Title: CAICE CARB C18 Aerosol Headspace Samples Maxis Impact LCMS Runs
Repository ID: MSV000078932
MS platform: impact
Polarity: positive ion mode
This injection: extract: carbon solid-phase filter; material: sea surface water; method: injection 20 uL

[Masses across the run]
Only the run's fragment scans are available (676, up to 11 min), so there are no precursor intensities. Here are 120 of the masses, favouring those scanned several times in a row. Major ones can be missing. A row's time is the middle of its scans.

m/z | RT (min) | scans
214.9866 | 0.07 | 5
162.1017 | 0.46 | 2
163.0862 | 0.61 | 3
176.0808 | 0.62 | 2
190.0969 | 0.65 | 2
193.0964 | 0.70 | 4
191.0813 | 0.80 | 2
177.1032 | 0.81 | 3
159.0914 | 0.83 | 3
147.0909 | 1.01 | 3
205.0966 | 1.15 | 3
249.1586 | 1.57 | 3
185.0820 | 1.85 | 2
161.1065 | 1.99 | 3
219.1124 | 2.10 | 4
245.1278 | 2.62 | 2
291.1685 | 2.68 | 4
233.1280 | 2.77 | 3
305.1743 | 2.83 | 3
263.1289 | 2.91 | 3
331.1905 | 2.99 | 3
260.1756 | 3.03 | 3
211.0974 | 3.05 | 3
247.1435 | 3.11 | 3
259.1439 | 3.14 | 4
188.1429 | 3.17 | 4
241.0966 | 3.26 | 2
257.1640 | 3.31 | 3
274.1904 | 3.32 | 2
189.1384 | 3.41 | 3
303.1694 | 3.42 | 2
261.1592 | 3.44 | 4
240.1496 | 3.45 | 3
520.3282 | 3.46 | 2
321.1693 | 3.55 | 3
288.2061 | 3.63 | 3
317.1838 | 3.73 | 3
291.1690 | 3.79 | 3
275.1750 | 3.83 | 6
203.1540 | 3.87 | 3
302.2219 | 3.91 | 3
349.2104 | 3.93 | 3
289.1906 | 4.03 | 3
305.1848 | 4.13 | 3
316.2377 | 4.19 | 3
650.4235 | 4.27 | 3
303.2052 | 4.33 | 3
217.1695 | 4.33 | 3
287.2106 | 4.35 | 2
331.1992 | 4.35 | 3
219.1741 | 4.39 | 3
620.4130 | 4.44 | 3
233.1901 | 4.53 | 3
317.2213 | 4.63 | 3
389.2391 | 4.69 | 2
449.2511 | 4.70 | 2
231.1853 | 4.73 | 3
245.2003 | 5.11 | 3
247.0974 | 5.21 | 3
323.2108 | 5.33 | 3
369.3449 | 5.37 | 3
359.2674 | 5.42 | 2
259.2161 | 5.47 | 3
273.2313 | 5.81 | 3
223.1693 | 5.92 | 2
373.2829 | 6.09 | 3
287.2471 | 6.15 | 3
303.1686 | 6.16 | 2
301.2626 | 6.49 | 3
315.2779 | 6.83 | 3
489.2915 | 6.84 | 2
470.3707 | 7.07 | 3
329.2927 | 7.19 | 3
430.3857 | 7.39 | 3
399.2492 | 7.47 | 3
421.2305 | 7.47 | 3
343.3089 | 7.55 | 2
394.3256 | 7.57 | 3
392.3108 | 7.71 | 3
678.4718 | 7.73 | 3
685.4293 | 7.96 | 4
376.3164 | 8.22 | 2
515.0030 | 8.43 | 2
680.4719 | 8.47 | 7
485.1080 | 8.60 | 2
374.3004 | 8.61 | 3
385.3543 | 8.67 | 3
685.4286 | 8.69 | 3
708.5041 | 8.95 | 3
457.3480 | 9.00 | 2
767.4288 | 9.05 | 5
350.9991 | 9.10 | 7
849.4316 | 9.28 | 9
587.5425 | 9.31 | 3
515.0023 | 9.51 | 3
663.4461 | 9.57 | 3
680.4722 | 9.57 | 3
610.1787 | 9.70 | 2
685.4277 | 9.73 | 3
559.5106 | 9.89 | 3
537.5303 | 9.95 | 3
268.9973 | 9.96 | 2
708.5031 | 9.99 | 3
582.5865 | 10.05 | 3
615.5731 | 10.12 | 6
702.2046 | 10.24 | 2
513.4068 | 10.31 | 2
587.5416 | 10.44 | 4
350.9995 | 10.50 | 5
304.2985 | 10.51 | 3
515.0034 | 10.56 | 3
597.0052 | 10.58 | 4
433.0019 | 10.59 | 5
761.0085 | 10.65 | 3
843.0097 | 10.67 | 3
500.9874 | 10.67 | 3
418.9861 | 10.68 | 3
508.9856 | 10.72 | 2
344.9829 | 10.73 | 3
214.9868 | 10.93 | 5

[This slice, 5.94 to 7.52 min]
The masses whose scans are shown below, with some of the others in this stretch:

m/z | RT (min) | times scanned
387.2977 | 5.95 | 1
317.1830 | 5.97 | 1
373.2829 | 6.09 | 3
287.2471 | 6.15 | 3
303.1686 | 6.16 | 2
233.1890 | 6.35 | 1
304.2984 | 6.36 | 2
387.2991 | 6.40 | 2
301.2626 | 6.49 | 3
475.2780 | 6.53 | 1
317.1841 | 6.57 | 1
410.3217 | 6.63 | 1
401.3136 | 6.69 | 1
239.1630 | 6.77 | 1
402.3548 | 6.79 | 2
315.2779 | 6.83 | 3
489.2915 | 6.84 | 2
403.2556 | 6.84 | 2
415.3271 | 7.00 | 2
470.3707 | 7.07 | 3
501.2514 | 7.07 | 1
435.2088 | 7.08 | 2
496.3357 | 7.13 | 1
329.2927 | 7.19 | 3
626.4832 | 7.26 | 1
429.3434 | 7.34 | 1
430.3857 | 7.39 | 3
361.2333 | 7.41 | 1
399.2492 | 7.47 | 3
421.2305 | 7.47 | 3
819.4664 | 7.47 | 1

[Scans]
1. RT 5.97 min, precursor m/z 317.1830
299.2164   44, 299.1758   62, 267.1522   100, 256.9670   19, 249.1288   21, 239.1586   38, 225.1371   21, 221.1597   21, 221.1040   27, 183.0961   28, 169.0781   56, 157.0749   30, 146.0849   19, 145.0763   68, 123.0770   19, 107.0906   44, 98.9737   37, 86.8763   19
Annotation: Ranked ion formulas (unconfirmed): C18H25N2O3+ 0.47. Neutral losses: H2O to 299.1758.

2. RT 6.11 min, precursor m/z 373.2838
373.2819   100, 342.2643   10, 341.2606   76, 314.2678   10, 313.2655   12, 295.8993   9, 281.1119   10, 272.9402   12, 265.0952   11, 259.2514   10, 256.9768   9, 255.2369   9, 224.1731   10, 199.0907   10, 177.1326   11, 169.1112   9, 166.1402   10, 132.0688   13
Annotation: Ranked ion formulas (unconfirmed): C23H37N2O2+ 0.12. Neutral losses: CH4O to 341.2606, C2H4O2 to 313.2655.

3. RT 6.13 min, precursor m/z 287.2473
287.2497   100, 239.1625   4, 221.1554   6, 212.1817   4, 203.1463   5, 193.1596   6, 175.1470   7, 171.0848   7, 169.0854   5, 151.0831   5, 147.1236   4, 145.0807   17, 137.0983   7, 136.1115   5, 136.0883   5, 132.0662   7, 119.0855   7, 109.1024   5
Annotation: Low-mass fragments fit 109.1024 C8H13+.

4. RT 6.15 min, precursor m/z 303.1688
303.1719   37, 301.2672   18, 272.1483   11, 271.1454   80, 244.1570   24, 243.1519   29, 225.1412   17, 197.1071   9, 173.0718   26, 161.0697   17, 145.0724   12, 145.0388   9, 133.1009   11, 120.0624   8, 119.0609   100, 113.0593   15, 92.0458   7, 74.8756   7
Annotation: Ranked ion formulas (unconfirmed): C17H23N2O3+ 0.62. Top candidate: [M+H]+ of C17H22N2O3. Under C17H23N2O3+: fragments: 271.1454 C16H19N2O2+, 243.1519 C15H19N2O+, 225.1412 C15H17N2+, 197.1071 C13H13N2+, 173.0718 C10H9N2O+, 161.0697 C9H9N2O+, 145.0388 C8H5N2O+, 133.1009 C10H13+, 119.0609 C7H7N2+, 113.0593 C6H9O2+. Neutral losses: CH4O to 271.1454.

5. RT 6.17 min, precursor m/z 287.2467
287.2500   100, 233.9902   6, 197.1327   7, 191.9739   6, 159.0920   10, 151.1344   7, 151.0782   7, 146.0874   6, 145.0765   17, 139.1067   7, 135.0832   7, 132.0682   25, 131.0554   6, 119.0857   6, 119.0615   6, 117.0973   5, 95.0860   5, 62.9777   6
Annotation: Ranked ion formulas (unconfirmed): C19H31N2+ 0.18.

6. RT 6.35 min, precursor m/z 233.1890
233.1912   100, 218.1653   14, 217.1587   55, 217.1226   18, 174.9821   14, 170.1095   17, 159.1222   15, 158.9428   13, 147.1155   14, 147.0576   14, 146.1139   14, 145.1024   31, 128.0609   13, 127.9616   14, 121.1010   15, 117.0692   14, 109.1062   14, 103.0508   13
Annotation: Best ion formula, uncertain: C16H25O+.

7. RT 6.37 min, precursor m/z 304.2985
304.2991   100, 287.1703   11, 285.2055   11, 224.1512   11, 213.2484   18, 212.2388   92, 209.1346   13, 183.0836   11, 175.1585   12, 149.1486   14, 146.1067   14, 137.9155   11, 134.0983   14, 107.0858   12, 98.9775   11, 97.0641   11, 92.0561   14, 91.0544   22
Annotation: [M]+ of C21H38N; a weak lead is Benzododecinium, CCCCCCCCCCCC[N+](C)(C)Cc1ccccc1 or something close to it.

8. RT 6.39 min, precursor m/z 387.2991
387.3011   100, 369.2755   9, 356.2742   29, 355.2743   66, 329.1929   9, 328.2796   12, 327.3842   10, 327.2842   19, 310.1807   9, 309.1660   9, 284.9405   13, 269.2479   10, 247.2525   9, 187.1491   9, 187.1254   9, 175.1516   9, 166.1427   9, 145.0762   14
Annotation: Ranked ion formulas (unconfirmed): C24H39N2O2+ 0.12. Neutral losses: CH4O to 355.2743.

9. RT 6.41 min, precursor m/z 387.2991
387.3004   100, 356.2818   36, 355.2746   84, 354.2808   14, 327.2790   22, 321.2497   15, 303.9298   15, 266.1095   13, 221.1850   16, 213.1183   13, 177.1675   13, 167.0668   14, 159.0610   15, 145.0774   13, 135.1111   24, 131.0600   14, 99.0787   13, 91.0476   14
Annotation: Best ion formula, uncertain: C24H39N2O2+.

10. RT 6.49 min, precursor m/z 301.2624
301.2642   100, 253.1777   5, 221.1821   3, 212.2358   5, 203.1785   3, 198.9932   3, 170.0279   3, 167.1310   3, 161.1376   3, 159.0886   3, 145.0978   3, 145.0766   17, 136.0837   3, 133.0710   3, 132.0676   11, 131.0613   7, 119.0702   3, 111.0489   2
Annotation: Ranked ion formulas (unconfirmed): C20H33N2+ 0.27.

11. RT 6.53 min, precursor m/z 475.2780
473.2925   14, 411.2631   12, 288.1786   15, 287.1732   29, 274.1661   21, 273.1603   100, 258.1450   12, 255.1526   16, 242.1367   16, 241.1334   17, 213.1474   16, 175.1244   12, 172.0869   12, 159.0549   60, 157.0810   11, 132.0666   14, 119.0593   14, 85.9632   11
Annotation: Ranked ion formulas (unconfirmed): C26H39N2O6+ 0.13. Neutral losses: CH2O2 + H2O to 411.2631.

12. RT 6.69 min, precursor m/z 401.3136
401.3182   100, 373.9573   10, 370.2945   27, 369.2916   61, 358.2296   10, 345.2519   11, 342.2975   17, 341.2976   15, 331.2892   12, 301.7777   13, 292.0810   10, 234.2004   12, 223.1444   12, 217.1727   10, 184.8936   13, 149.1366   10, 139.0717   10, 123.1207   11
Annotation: Ranked ion formulas (unconfirmed): C25H41N2O2+ 0.16. Neutral losses: CH4O to 369.2916, C4H8 to 345.2519, C2H4O2 to 341.2976.

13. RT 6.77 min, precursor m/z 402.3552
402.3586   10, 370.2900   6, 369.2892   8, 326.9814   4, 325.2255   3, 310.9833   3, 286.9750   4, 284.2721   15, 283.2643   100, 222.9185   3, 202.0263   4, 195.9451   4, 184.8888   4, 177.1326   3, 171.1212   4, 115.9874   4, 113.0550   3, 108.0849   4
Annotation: Best ion formula, uncertain: C23H48NO4+. (p = 0.52).
Assigned peaks: 402.3586 precursor; 283.2643 C18H35O2+

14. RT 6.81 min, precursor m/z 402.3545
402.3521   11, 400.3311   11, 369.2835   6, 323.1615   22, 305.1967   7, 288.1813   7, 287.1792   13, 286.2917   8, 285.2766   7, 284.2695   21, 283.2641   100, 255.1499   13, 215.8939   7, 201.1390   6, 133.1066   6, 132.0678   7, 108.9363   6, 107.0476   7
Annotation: Ranked ion formulas (unconfirmed): C23H48NO4+ 0.10.

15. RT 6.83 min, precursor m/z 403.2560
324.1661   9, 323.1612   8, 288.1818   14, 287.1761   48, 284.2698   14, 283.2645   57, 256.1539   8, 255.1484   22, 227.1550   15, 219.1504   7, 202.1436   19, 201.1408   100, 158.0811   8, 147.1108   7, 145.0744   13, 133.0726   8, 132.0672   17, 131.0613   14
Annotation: Ranked ion formulas (unconfirmed): C23H35N2O4+ 0.21.

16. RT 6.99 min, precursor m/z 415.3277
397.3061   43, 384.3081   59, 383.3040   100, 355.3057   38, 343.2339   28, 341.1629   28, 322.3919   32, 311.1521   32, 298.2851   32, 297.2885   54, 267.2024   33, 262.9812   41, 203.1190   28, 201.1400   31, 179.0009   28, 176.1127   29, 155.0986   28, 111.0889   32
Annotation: Neutral losses: CH4O to 383.3040, C2H4O2 to 355.3057.

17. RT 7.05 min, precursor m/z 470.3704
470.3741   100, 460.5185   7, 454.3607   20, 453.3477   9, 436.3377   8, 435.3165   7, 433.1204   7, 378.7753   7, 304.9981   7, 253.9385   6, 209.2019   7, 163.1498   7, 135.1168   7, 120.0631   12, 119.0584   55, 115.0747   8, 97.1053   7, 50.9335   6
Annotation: Neutral losses: NH3 to 453.3477. Low-mass fragments fit 163.1498 C12H19+.

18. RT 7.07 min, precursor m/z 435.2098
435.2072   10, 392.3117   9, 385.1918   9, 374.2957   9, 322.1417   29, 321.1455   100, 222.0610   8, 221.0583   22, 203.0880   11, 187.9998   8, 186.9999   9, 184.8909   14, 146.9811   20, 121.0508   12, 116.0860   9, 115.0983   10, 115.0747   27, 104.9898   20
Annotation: Likely formula C18H37O8P ([M+Na]+, ion C18H37NaO8P+). A better scan would help confirm this. (p = 0.70).
Assigned peaks: 435.2072 precursor; 146.9811 C2H5NaO4P+; 121.0508 C4H9O4+; 115.0747 C6H11O2+
Candidates for C18H37O8P [M+Na]+, with the chance of each: bis(2-butoxyethyl) 2-(4-oxobutoxy)ethyl phosphate, CCCCOCCOP(=O)(OCCOCCCC)OCCOCCCC=O, p=0.32; none of these, p=0.68

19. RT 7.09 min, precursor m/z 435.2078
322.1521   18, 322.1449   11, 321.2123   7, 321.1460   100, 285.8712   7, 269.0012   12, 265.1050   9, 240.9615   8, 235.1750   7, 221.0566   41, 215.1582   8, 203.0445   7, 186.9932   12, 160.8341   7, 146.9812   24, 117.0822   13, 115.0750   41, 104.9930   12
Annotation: [M+Na]+ of C18H37O8P; best candidate, uncertain: bis(2-butoxyethyl) 2-(4-oxobutoxy)ethyl phosphate, CCCCOCCOP(=O)(OCCOCCCC)OCCOCCCC=O. (p = 0.51). Likely class: Organic phosphoric acids and derivatives.
Assigned peaks: 146.9812 C2H5NaO4P+; 115.0750 C6H11O2+
Candidates for C18H37O8P [M+Na]+, with the chance of each: bis(2-butoxyethyl) 2-(4-oxobutoxy)ethyl phosphate, CCCCOCCOP(=O)(OCCOCCCC)OCCOCCCC=O, p=0.51; none of these, p=0.49

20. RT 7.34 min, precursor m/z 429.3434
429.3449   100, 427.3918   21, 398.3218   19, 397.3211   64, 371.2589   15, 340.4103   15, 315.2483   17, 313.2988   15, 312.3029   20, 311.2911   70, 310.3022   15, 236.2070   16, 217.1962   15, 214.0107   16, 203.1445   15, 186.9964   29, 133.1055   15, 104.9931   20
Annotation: Neutral losses: CH4O to 397.3211.

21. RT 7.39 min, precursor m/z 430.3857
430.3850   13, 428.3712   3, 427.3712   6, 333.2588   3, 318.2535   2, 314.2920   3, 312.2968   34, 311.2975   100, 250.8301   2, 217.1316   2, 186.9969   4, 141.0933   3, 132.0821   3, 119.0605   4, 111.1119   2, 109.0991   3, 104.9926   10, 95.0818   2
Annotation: Best ion formula, uncertain: C25H52NO4+. A better scan would help confirm this. (p = 0.80).
Assigned peaks: 430.3850 precursor; 311.2975 C20H39O2+

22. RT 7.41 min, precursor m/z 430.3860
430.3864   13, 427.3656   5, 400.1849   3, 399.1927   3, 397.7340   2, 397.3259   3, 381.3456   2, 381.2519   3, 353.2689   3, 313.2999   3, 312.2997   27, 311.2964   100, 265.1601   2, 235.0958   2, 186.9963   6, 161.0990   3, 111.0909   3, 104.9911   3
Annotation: [M]+ of C25H52NO4; a weak lead is bis(2-hydroxyethyl)-methyl-(2-octadecanoyloxyethyl)azanium, CCCCCCCCCCCCCCCCCC(=O)OCC[N+](C)(CCO)CCO or something close to it. (p = 0.57).
Assigned peaks: 430.3864 precursor; 311.2964 C20H39O2+

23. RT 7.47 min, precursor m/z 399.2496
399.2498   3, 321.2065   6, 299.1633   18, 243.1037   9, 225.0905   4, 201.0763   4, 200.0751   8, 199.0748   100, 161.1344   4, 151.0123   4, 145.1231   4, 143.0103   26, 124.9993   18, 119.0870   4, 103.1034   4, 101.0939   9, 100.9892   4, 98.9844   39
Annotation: C18H39O7P, [M+H]+: Tri(butoxyethyl)phosphate or an isomer (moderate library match). O(CCOCCCC)P(=O)(OCCOCCCC)OCCOCCCC. (Organic acids and derivatives > Organic phosphoric acids and derivatives).
Assigned peaks: 399.2498 precursor; 299.1633 C12H28O6P+; 225.0905 C8H18O5P+; 143.0103 C2H8O5P+; 124.9993 C2H6O4P+

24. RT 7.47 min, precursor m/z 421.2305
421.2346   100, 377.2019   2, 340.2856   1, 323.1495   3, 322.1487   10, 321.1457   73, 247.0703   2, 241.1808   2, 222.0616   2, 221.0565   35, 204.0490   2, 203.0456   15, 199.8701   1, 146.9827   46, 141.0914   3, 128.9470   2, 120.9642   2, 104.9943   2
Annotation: Elutes with scan 23, and together they fit one molecule, C18H39O7P, as [M+H]+ there and [M+Na]+ here. The ion is then C18H39NaO7P+.
Assigned peaks: 421.2346 precursor; 321.1457 C12H27NaO6P+; 141.0914 C8H13O2+

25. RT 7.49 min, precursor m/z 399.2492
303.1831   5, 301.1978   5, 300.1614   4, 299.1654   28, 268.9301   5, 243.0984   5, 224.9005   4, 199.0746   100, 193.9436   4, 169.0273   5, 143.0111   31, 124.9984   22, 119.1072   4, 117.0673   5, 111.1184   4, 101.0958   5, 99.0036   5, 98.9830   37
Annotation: C18H39O7P, [M+H]+: Tri(butoxyethyl)phosphate or an isomer (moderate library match). CCCCOCCOP(=O)(OCCOCCCC)OCCOCCCC. Class: Organic acids and derivatives / Organic phosphoric acids and derivatives.
Assigned peaks: 243.0984 C8H20O6P+; 124.9984 C2H6O4P+

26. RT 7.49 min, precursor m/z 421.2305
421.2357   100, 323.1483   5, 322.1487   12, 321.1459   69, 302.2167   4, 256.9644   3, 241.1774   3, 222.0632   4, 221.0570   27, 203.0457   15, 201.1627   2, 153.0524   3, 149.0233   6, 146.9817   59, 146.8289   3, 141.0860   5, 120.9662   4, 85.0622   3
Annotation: Elutes with scan 23, and the two masses fit one molecule, C18H39O7P, as [M+H]+ there and [M+Na]+ here. So this ion is probably C18H39NaO7P+.
Assigned peaks: 421.2357 precursor; 321.1459 C12H27NaO6P+; 146.9817 C2H5NaO4P+

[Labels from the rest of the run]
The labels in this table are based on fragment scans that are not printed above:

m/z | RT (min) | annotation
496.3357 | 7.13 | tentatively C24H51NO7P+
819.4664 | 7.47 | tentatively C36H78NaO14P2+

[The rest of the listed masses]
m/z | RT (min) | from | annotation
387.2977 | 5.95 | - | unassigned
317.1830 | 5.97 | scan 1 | unassigned
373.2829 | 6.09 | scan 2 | unassigned
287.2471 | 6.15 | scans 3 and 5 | unassigned
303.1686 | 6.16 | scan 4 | unassigned
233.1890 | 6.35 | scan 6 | tentatively C16H25O+
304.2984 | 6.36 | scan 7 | tentatively Benzododecinium or an isomer, C21H38N [M]+, usually a lab contaminant
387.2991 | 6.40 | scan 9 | tentatively C24H39N2O2+
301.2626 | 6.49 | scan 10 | unassigned
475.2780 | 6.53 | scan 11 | unassigned
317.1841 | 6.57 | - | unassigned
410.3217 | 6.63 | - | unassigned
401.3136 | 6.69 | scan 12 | unassigned
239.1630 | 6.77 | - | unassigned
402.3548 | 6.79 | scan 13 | tentatively C23H48NO4+
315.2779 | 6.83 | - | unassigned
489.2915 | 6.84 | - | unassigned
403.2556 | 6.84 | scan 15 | unassigned
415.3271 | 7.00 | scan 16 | unassigned
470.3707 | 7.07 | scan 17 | unassigned
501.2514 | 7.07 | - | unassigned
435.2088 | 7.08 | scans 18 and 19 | tentatively bis(2-butoxyethyl) 2-(4-oxobutoxy)ethyl phosphate, C18H37O8P [M+Na]+, usually a lab contaminant
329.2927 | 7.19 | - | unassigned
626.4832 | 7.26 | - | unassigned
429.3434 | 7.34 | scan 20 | unassigned
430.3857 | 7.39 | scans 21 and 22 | tentatively bis(2-hydroxyethyl)-methyl-(2-octadecanoyloxyethyl)azanium or an isomer, C25H52NO4 [M]+, usually a lab contaminant
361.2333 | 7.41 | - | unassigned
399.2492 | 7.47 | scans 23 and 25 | tentatively Tri(butoxyethyl)phosphate or an isomer, C18H39O7P [M+H]+, usually a lab contaminant
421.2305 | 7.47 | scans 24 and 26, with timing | probably [M+Na]+ of the molecule that gives 399.2492 (tentatively Tri(butoxyethyl)phosphate or an isomer), usually a lab contaminant

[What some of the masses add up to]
- At 7.47 min, 2 masses probably come from one molecule, tentatively Tri(butoxyethyl)phosphate or an isomer (C18H39O7P), usually a lab contaminant: 399.2492 [M+H]+ and 421.2305 [M+Na]+.